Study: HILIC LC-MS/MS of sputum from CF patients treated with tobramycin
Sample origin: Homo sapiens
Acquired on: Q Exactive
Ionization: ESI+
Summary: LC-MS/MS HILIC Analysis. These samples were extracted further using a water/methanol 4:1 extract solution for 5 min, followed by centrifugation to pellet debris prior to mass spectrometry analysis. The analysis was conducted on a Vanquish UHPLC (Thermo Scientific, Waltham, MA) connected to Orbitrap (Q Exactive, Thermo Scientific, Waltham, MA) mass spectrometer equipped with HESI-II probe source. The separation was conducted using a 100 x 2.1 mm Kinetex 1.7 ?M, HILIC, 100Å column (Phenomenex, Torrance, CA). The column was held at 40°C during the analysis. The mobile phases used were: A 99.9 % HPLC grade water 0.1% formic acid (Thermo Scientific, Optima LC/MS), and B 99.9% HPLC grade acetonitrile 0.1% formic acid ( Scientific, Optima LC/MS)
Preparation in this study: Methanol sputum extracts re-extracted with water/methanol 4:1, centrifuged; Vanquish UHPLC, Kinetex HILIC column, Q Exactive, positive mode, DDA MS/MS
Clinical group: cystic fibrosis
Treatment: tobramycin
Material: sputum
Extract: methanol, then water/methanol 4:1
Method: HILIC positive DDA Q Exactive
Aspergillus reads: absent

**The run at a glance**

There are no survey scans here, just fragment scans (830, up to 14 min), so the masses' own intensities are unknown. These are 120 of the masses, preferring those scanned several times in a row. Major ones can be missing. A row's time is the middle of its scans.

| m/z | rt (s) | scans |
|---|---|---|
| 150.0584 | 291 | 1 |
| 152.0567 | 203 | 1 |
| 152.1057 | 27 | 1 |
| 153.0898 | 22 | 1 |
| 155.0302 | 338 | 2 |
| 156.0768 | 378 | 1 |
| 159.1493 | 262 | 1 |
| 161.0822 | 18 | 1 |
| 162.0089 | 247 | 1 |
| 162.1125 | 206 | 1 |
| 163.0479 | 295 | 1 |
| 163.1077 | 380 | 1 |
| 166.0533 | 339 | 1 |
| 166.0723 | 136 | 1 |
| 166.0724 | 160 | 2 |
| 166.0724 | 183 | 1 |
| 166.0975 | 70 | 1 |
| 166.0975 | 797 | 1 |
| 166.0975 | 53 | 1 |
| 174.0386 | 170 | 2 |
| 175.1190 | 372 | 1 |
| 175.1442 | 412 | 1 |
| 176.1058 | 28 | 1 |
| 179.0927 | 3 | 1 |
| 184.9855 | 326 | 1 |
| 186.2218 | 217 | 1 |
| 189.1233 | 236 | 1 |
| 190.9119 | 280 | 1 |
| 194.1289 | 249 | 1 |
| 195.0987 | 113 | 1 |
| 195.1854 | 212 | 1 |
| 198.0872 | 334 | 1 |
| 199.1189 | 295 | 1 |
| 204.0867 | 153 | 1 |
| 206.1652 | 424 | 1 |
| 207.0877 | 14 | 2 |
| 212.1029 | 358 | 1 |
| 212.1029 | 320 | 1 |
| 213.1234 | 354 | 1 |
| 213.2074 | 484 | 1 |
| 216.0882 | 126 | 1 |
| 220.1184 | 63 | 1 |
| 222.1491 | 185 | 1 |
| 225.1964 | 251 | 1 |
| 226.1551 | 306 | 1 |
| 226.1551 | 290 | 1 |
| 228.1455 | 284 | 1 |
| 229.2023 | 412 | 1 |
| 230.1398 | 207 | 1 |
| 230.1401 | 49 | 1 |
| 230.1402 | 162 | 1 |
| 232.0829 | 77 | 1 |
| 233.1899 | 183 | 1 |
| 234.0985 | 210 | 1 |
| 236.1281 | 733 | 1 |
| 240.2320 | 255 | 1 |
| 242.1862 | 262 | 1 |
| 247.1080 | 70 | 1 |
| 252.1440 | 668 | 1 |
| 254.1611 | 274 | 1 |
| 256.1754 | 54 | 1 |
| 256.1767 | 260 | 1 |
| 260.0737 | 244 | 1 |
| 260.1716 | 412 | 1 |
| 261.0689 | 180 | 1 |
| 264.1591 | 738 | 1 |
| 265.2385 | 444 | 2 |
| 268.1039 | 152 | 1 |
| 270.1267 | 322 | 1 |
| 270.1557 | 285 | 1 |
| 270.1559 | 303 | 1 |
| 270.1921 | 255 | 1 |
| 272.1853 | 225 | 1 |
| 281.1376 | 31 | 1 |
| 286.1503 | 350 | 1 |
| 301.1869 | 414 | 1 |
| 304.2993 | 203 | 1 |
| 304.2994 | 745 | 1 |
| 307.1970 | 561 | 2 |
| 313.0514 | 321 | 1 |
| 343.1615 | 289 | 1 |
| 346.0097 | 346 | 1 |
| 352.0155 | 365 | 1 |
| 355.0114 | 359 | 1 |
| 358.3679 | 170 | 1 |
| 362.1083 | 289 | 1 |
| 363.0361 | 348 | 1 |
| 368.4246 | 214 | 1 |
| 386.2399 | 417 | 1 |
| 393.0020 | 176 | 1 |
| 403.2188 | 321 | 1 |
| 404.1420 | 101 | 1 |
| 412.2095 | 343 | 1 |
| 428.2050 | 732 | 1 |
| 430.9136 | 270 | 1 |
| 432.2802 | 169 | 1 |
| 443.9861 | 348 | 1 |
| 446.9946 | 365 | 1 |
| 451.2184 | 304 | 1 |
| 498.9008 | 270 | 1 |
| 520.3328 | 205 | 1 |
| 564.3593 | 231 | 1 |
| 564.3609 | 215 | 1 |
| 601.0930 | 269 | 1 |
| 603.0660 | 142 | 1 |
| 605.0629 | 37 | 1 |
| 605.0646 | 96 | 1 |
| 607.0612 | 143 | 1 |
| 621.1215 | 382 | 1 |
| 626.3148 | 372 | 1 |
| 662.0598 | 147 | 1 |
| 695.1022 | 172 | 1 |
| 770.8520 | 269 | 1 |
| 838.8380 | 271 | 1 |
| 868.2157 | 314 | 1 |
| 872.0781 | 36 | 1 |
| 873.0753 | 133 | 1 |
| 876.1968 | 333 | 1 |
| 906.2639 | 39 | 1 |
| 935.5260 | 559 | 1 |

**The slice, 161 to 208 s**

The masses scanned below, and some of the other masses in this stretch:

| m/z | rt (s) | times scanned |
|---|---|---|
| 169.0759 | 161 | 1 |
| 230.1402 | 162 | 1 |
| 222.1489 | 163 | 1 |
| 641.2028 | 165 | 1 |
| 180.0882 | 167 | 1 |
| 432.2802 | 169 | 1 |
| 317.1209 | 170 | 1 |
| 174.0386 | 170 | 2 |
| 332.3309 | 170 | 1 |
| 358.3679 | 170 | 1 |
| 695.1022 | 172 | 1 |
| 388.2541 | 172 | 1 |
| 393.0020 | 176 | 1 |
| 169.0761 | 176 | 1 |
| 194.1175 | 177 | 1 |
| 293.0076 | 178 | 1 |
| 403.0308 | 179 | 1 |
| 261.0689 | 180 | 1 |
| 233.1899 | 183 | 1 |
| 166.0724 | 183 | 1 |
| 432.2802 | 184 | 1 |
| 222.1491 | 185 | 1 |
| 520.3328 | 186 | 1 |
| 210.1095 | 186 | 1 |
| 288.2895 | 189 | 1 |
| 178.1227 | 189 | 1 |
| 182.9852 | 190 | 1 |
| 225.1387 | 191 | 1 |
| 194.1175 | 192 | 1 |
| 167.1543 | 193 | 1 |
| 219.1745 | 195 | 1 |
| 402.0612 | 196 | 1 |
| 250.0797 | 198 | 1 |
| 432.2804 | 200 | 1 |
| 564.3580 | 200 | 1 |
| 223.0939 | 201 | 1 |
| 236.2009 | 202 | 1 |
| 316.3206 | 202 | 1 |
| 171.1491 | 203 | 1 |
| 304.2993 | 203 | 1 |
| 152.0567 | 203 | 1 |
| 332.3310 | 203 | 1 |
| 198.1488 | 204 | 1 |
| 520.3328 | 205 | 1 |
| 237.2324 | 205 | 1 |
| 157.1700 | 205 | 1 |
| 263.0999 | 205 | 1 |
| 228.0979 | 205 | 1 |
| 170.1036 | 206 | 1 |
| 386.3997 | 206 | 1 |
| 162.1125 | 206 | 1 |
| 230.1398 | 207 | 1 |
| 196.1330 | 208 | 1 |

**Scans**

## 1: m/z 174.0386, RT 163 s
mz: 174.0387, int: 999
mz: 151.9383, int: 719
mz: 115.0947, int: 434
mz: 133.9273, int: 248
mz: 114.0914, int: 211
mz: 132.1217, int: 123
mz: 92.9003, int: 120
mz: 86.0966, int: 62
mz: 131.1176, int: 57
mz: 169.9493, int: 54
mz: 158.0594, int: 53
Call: Reads as inorganic or metal-containing ion. A better scan would help confirm this. Confidence 0.78.

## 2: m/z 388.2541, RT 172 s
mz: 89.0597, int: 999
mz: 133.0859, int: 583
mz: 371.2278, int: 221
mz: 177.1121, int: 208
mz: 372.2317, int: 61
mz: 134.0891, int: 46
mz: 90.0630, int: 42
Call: [M+NH4]+ of C16H34O9, probably Octaethylene glycol, OCCOCCOCCOCCOCCOCCOCCOCCO. Confidence 0.70. Class: Organooxygen compounds.
Annotated peaks:
  89.0597 C4H9O2+
  133.0859 C6H13O3+
  177.1121 C8H17O4+
  371.2278 C16H35O9+ (loss of NH3)
Possible structures for C16H34O9 [M+NH4]+ (probability):
  Octaethylene glycol, OCCOCCOCCOCCOCCOCCOCCOCCO, p=0.70
  other, p=0.30

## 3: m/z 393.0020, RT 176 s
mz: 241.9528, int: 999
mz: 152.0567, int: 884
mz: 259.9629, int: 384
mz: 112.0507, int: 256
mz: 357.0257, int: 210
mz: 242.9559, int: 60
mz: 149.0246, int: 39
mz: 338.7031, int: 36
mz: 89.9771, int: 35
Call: Neutral losses: HCl to 357.0257. Low-mass fragments fit 112.0507 C4H6N3O+.

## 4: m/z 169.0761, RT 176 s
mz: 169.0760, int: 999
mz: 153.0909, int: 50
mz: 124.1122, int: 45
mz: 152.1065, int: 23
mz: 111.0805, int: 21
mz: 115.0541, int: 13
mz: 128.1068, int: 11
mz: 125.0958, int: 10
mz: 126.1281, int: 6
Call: Low-mass fragments fit 115.0541 C9H7+.

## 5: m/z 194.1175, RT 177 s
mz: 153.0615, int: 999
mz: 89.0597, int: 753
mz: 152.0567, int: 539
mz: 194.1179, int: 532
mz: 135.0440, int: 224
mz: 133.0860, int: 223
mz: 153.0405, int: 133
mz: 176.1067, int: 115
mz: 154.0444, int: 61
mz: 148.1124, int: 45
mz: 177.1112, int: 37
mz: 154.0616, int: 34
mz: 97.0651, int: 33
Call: Ion formula C11H16NO2+; adduct and structure open. Much of the strong signal is not assigned to this ion.

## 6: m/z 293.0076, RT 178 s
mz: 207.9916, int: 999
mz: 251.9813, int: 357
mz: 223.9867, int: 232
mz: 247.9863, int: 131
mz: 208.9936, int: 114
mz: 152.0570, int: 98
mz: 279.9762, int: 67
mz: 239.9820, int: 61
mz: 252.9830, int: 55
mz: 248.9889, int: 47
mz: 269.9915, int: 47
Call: Neutral losses: CH3NO to 247.9863. Candidate ion formulas, none certain: C8H9N2O8S+, score 0.29.

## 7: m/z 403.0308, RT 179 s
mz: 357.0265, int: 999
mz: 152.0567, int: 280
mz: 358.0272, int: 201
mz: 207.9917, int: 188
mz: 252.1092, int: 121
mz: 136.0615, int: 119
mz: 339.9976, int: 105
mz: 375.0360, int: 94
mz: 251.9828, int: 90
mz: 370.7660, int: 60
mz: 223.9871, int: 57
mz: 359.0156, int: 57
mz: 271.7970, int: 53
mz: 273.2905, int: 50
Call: Neutral losses: CH2O2 to 357.0265. Low-mass fragments fit 136.0615 C5H6N5+.

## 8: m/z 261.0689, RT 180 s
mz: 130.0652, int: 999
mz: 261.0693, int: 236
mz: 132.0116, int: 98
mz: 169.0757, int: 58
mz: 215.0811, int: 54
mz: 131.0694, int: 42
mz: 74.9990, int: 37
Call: The ion is best explained as C13H13N2O2S+.
Annotated peaks:
  130.0652 C9H8N+
  132.0116 C4H6NO2S+
  169.0757 C11H9N2+ (loss of C2H4O2S)
  215.0811 C12H11N2O2+ (loss of CH2S)
  261.0693 precursor

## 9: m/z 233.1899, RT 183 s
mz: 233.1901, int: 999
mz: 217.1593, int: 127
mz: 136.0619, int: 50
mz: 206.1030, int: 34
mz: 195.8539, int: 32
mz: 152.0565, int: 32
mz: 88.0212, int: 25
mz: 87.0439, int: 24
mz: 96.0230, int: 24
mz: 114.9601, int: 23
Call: Tentative composition C16H25O+.

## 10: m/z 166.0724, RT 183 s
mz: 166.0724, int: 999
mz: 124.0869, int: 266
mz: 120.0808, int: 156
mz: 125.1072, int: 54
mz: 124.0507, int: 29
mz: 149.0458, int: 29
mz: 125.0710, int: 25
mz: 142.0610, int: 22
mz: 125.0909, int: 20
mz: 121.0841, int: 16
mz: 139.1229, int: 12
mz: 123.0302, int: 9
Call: Tentative composition C6H8N5O+.

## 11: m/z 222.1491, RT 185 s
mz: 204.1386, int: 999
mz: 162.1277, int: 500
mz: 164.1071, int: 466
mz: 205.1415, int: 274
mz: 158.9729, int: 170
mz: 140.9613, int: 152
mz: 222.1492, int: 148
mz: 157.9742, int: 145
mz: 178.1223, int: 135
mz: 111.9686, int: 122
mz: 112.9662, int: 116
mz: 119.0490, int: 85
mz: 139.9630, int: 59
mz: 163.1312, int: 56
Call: Ion formula C13H20NO2+; adduct and structure open. Confidence 0.99.
Annotated peaks:
  119.0490 C8H7O+
  162.1277 C11H16N+ (loss of C2H4O2)
  164.1071 C10H14NO+ (loss of C3H6O)
  178.1223 C11H16NO+ (loss of C2H4O)
  204.1386 C13H18NO+ (loss of H2O)
  222.1492 precursor

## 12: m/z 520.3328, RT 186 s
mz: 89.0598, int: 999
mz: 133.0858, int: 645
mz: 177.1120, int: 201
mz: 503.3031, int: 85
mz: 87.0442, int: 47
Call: Level 2: undecaethylene glycol | C22H46O12 | [M+NH4]+ | OCCOCCOCCOCCOCCOCCOCCOCCOCCOCCOCCO.
Annotated peaks:
  87.0442 C4H7O2+
  89.0598 C4H9O2+
  133.0858 C6H13O3+
  177.1120 C8H17O4+

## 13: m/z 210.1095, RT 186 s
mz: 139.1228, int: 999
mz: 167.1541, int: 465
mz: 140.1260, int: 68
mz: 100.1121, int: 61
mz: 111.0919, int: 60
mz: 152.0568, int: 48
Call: Low-mass fragments fit 100.1121 C6H14N+.

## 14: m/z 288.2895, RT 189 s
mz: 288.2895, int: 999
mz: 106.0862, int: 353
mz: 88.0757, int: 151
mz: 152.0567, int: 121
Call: Ion formula C17H38NO2+; adduct and structure open. Confidence 1.00.
Annotated peaks:
  88.0757 C4H10NO+
  106.0862 C4H12NO2+
  288.2895 precursor

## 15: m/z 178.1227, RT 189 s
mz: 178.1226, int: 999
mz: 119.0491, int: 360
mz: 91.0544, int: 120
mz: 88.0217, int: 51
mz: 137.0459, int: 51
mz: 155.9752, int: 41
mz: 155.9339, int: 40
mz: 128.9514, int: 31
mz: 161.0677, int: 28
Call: Ion formula C11H16NO+; adduct and structure open. A better scan would help confirm this. Confidence 0.98.
Annotated peaks:
  91.0544 C7H7+ (loss of C4H9NO)
  119.0491 C8H7O+ (loss of C3H9N)
  178.1226 precursor

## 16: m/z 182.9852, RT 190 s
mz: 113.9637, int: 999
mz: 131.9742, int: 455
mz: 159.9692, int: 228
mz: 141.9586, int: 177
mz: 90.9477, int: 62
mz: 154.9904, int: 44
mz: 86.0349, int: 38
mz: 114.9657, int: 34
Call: Reads as inorganic or metal-containing ion. Confidence 0.80.

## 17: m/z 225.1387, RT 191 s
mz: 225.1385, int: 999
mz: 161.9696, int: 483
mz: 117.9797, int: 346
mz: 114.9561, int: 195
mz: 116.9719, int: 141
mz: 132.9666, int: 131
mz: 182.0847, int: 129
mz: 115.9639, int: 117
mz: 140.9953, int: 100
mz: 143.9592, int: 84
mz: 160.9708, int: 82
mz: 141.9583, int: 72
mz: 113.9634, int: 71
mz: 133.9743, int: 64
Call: Reads as inorganic or metal-containing ion. Confidence 0.80.

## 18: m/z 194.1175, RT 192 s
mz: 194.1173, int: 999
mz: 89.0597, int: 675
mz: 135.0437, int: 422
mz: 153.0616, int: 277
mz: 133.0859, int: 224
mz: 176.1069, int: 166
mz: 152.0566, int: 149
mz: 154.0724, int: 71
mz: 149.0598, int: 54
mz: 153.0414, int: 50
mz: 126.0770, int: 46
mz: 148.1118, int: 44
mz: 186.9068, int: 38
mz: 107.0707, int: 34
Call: Ion formula C11H16NO2+; adduct and structure open. Confidence 0.99.
Annotated peaks:
  135.0437 C8H7O2+ (loss of C3H9N)
  148.1118 C10H14N+ (loss of CH2O2)
  149.0598 C9H9O2+ (loss of C2H7N)
  176.1069 C11H14NO+ (loss of H2O)
  194.1173 precursor
Possible structures for C11H15NO2 [M+H]+ (probability):
  3,4-Methylenedioxy-N-methylamphetamine (MDMA), CNC(C)Cc1ccc2c(c1)OCO2, p=0.04
  1,3-Benzodioxolylbutanamine, CCC(N)Cc1ccc2c(c1)OCO2, p=0.04
  3,4-Methylenedioxyphentermine, CC(C)(N)Cc1ccc2c(c1)OCO2, p=0.03
  other, p=0.89

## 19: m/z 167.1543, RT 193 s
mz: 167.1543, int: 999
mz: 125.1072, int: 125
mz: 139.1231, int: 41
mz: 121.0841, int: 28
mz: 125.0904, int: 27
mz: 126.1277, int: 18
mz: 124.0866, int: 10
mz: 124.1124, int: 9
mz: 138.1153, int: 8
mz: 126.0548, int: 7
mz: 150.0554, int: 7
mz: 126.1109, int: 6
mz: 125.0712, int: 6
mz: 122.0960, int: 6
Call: Ion formula C10H19N2+; adduct and structure open. Confidence 0.98.
Annotated peaks:
  122.0960 C8H12N+ (loss of C2H7N)
  124.1124 C8H14N+ (loss of C2H5N)
  125.1072 C7H13N2+ (loss of C3H6)
  126.1277 C8H16N+ (loss of C2H3N)
  139.1231 C8H15N2+ (loss of C2H4)
  167.1543 precursor

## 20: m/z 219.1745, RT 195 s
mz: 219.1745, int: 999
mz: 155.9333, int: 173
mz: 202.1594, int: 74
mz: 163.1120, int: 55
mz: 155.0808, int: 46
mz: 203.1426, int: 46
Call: Ion C15H23O+, likely [M+H]+ of C15H22O; structure open.

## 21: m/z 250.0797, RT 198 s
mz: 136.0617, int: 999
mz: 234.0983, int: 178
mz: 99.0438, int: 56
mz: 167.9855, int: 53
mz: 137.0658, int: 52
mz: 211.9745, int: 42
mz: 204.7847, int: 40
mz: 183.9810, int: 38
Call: [M+Na]+ of C9H13N3O4; best candidate, uncertain: Deoxycytidine, N=c1ccn(C2CC(O)C(CO)O2)c(O)n1. A better scan would help confirm this. Confidence 0.57.
Annotated peaks:
  99.0438 C5H7O2+
Possible structures for C9H13N3O4 [M+Na]+ (probability):
  Deoxycytidine, N=c1ccn(C2CC(O)C(CO)O2)c(O)n1, p=0.57
  CC1OC(n2ccc(N)nc2=O)C(O)C1O, p=0.03
  other, p=0.40

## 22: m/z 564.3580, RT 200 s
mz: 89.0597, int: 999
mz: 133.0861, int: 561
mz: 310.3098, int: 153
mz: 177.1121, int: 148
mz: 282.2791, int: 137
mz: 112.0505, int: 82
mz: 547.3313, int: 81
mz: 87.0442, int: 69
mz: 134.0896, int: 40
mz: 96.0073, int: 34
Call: C24H50O13, [M+NH4]+: dodecaethylene glycol or an isomer (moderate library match). C(COCCOCCO)OCCOCCOCCOCCOCCOCCOCCOCCOCCO.
Annotated peaks:
  87.0442 C4H7O2+
  89.0597 C4H9O2+
  133.0861 C6H13O3+
  177.1121 C8H17O4+
  547.3313 C24H51O13+ (loss of NH3)

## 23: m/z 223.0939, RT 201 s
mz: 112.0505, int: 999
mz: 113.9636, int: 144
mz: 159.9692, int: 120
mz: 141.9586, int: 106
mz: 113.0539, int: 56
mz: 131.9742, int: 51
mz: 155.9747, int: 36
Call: Ion formula C8H11N6O2+; adduct and structure open. Confidence 0.97.
Annotated peaks:
  112.0505 C4H6N3O+

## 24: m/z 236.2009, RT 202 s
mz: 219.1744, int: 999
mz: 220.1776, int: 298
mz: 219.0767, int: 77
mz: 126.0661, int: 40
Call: Ion formula C15H26NO+; adduct and structure open. Confidence 1.00.
Annotated peaks:
  219.1744 C15H23O+ (loss of NH3)

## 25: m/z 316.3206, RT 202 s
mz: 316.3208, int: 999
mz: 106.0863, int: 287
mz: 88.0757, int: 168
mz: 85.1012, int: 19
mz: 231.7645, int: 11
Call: Ion formula C19H42NO2+; adduct and structure open. Confidence 1.00.
Annotated peaks:
  85.1012 C6H13+
  316.3208 precursor

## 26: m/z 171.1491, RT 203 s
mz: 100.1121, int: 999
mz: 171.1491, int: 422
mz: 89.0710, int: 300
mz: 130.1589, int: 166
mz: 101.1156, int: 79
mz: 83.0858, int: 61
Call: Ion C9H19N2O+, likely [M+H]+ of C9H18N2O; structure open. Confidence 0.94.
Annotated peaks:
  83.0858 C6H11+ (loss of C3H8N2O)
  89.0710 C3H9N2O+ (loss of C6H10)
  100.1121 C6H14N+ (loss of C3H5NO)
  171.1491 precursor
Possible structures for C9H18N2O [M+H]+ (probability):
  1-Cyclohexyl-3-ethylurea, CCNC(=O)NC1CCCCC1, p=0.16
  2-amino-N-cyclohexylpropanamide, CC(N)C(=O)NC1CCCCC1, p=0.07
  other, p=0.77

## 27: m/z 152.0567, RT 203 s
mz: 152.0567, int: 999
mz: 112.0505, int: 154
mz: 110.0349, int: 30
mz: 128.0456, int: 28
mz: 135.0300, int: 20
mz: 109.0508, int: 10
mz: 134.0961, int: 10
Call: Ion formula C5H6N5O+; adduct and structure open. Confidence 1.00.
Annotated peaks:
  109.0508 C4H5N4+ (loss of HNCO)
  110.0349 C4H4N3O+ (loss of CH2N2)
  112.0505 C4H6N3O+ (loss of CN2)
  135.0300 C5H3N4O+ (loss of NH3)
  152.0567 precursor

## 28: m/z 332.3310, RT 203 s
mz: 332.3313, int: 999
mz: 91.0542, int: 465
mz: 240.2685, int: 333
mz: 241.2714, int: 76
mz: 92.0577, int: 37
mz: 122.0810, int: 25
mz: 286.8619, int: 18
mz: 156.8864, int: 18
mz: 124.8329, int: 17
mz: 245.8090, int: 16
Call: Benzyl-dimethyl-tetradecylammonium, CCCCCCCCCCCCCC[N+](C)(C)Cc1ccccc1 or a close isomer (C23H42N, [M]+). Confidence 0.92. Class: Benzene and substituted derivatives.
Annotated peaks:
  91.0542 C7H7+
  240.2685 C16H34N+ (loss of C7H8)
  332.3313 precursor

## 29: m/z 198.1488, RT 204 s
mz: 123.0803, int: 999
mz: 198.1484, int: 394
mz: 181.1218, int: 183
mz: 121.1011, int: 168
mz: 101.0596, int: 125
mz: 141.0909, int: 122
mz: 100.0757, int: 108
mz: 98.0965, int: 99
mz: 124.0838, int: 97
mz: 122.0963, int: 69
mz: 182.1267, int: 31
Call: Ion formula C11H20NO2+; adduct and structure open. Confidence 1.00.
Annotated peaks:
  98.0965 C6H12N+
  100.0757 C5H10NO+ (loss of C6H10O)
  101.0596 C5H9O2+ (loss of C6H11N)
  121.1011 C9H13+ (loss of C2H7NO2)
  122.0963 C8H12N+ (loss of C3H8O2)
  123.0803 C8H11O+ (loss of C3H9NO)
  141.0909 C8H13O2+ (loss of C3H7N)
  181.1218 C11H17O2+ (loss of NH3)
  198.1484 precursor

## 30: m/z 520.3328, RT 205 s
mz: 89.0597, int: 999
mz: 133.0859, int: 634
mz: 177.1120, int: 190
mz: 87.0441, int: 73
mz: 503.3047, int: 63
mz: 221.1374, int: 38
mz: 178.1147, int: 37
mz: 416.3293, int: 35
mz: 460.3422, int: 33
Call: Level 2: undecaethylene glycol | C22H46O12 | [M+NH4]+ | OCCOCCOCCOCCOCCOCCOCCOCCOCCOCCOCCO.
Annotated peaks:
  87.0441 C4H7O2+
  89.0597 C4H9O2+
  133.0859 C6H13O3+
  177.1120 C8H17O4+
  221.1374 C10H21O5+
  503.3047 C22H47O12+ (loss of NH3)

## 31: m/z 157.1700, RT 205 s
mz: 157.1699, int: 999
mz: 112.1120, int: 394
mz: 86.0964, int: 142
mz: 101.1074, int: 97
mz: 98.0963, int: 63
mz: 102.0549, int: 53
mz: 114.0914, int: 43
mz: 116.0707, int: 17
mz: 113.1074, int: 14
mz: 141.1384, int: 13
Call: Ion formula C9H21N2+; adduct and structure open. Confidence 0.98.
Annotated peaks:
  86.0964 C5H12N+ (loss of C4H9N)
  98.0963 C6H12N+ (loss of C3H9N)
  101.1074 C5H13N2+ (loss of C4H8)
  112.1120 C7H14N+ (loss of C2H7N)
  157.1699 precursor

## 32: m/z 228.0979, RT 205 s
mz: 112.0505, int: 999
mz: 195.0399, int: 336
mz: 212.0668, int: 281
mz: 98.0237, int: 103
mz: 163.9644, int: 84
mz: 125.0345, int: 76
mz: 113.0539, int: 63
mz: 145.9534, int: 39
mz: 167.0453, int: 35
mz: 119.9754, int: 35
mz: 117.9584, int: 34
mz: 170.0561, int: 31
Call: Ion C9H14N3O4+, likely [M+H]+ of C9H13N3O4; structure open. Confidence 1.00.
Annotated peaks:
  98.0237 C4H4NO2+
  112.0505 C4H6N3O+
  125.0345 C5H5N2O2+
  212.0668 C8H10N3O4+ (loss of CH4)
Possible structures for C9H13N3O4 [M+H]+ (probability):
  Deoxycytidine, N=c1ccn(C2CC(O)C(CO)O2)c(O)n1, p=0.49
  CC1OC(n2ccc(N)nc2=O)C(O)C1O, p=0.06
  Pentopyranine-C, N=c1ccn(C2OCC(O)CC2O)c(O)n1, p=0.04
  other, p=0.41

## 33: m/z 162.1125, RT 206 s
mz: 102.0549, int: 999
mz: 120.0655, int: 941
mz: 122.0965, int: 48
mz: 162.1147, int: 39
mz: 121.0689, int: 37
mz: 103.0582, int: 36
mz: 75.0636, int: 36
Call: Ion formula C7H16NO3+; adduct and structure open. Confidence 1.00.
Annotated peaks:
  102.0549 C4H8NO2+ (loss of C3H8O)
  120.0655 C4H10NO3+ (loss of C3H6)

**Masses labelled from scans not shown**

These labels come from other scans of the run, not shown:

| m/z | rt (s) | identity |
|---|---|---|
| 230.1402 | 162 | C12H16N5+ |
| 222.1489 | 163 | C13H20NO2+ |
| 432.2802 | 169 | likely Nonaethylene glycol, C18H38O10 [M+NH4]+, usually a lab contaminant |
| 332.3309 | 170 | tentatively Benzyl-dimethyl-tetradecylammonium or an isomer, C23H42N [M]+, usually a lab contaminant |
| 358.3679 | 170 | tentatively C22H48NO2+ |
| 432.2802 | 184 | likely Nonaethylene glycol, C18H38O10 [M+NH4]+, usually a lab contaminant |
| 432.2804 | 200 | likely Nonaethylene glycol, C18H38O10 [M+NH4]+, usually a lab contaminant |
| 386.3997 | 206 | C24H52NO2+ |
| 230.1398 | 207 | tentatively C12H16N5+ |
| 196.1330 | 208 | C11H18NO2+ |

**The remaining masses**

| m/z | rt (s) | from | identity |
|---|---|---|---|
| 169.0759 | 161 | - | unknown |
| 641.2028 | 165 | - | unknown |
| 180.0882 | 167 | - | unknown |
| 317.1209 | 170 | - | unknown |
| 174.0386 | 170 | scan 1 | probably an inorganic or metal-containing ion |
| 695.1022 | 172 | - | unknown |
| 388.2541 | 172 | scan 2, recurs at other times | likely Octaethylene glycol, C16H34O9 [M+NH4]+, usually a lab contaminant (perhaps background, or a peak's tail) |
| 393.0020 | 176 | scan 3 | unknown |
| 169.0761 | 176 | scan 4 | unknown |
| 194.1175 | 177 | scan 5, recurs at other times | probably C11H16NO2+ (the spectrum may be mixed) (perhaps background, or a peak's tail) |
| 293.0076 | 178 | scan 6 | unknown |
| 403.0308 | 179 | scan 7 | unknown |
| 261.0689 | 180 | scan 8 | C13H13N2O2S+ |
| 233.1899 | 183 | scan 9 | tentatively C16H25O+ |
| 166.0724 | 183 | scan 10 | tentatively C6H8N5O+ |
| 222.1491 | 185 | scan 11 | C13H20NO2+ |
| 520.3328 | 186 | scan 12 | putatively undecaethylene glycol, C22H46O12 [M+NH4]+, usually a lab contaminant |
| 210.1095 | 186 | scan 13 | unknown |
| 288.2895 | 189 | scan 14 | C17H38NO2+ |
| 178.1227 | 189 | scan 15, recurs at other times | probably C11H16NO+ (perhaps background, or a peak's tail) |
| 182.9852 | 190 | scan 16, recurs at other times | probably an inorganic or metal-containing ion (perhaps background, or a peak's tail) |
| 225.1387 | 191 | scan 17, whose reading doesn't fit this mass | unknown |
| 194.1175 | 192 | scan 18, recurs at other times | C11H16NO2+ (perhaps background, or a peak's tail) |
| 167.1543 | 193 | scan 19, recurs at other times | C10H19N2+ (perhaps background, or a peak's tail) |
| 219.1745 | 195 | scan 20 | probably C15H22O [M+H]+ |
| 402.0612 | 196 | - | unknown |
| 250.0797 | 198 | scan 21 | tentatively Deoxycytidine, C9H13N3O4 [M+Na]+ |
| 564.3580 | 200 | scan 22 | tentatively dodecaethylene glycol or an isomer, C24H50O13 [M+NH4]+, usually a lab contaminant |
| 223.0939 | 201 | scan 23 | C8H11N6O2+ |
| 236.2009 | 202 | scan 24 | C15H26NO+ |
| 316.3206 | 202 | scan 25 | C19H42NO2+ |
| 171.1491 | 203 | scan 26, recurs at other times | probably C9H18N2O [M+H]+ (perhaps background, or a peak's tail) |
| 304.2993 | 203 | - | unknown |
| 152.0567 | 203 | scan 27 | C5H6N5O+ |
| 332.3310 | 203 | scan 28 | Benzyl-dimethyl-tetradecylammonium or an isomer, C23H42N [M]+, usually a lab contaminant |
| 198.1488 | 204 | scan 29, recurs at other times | C11H20NO2+ (perhaps background, or a peak's tail) |
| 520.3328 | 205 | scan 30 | putatively undecaethylene glycol, C22H46O12 [M+NH4]+, usually a lab contaminant |
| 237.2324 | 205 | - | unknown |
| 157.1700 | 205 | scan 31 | C9H21N2+ |
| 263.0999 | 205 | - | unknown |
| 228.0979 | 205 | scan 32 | probably C9H13N3O4 [M+H]+ |
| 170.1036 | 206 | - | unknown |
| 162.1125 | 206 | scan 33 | C7H16NO3+ |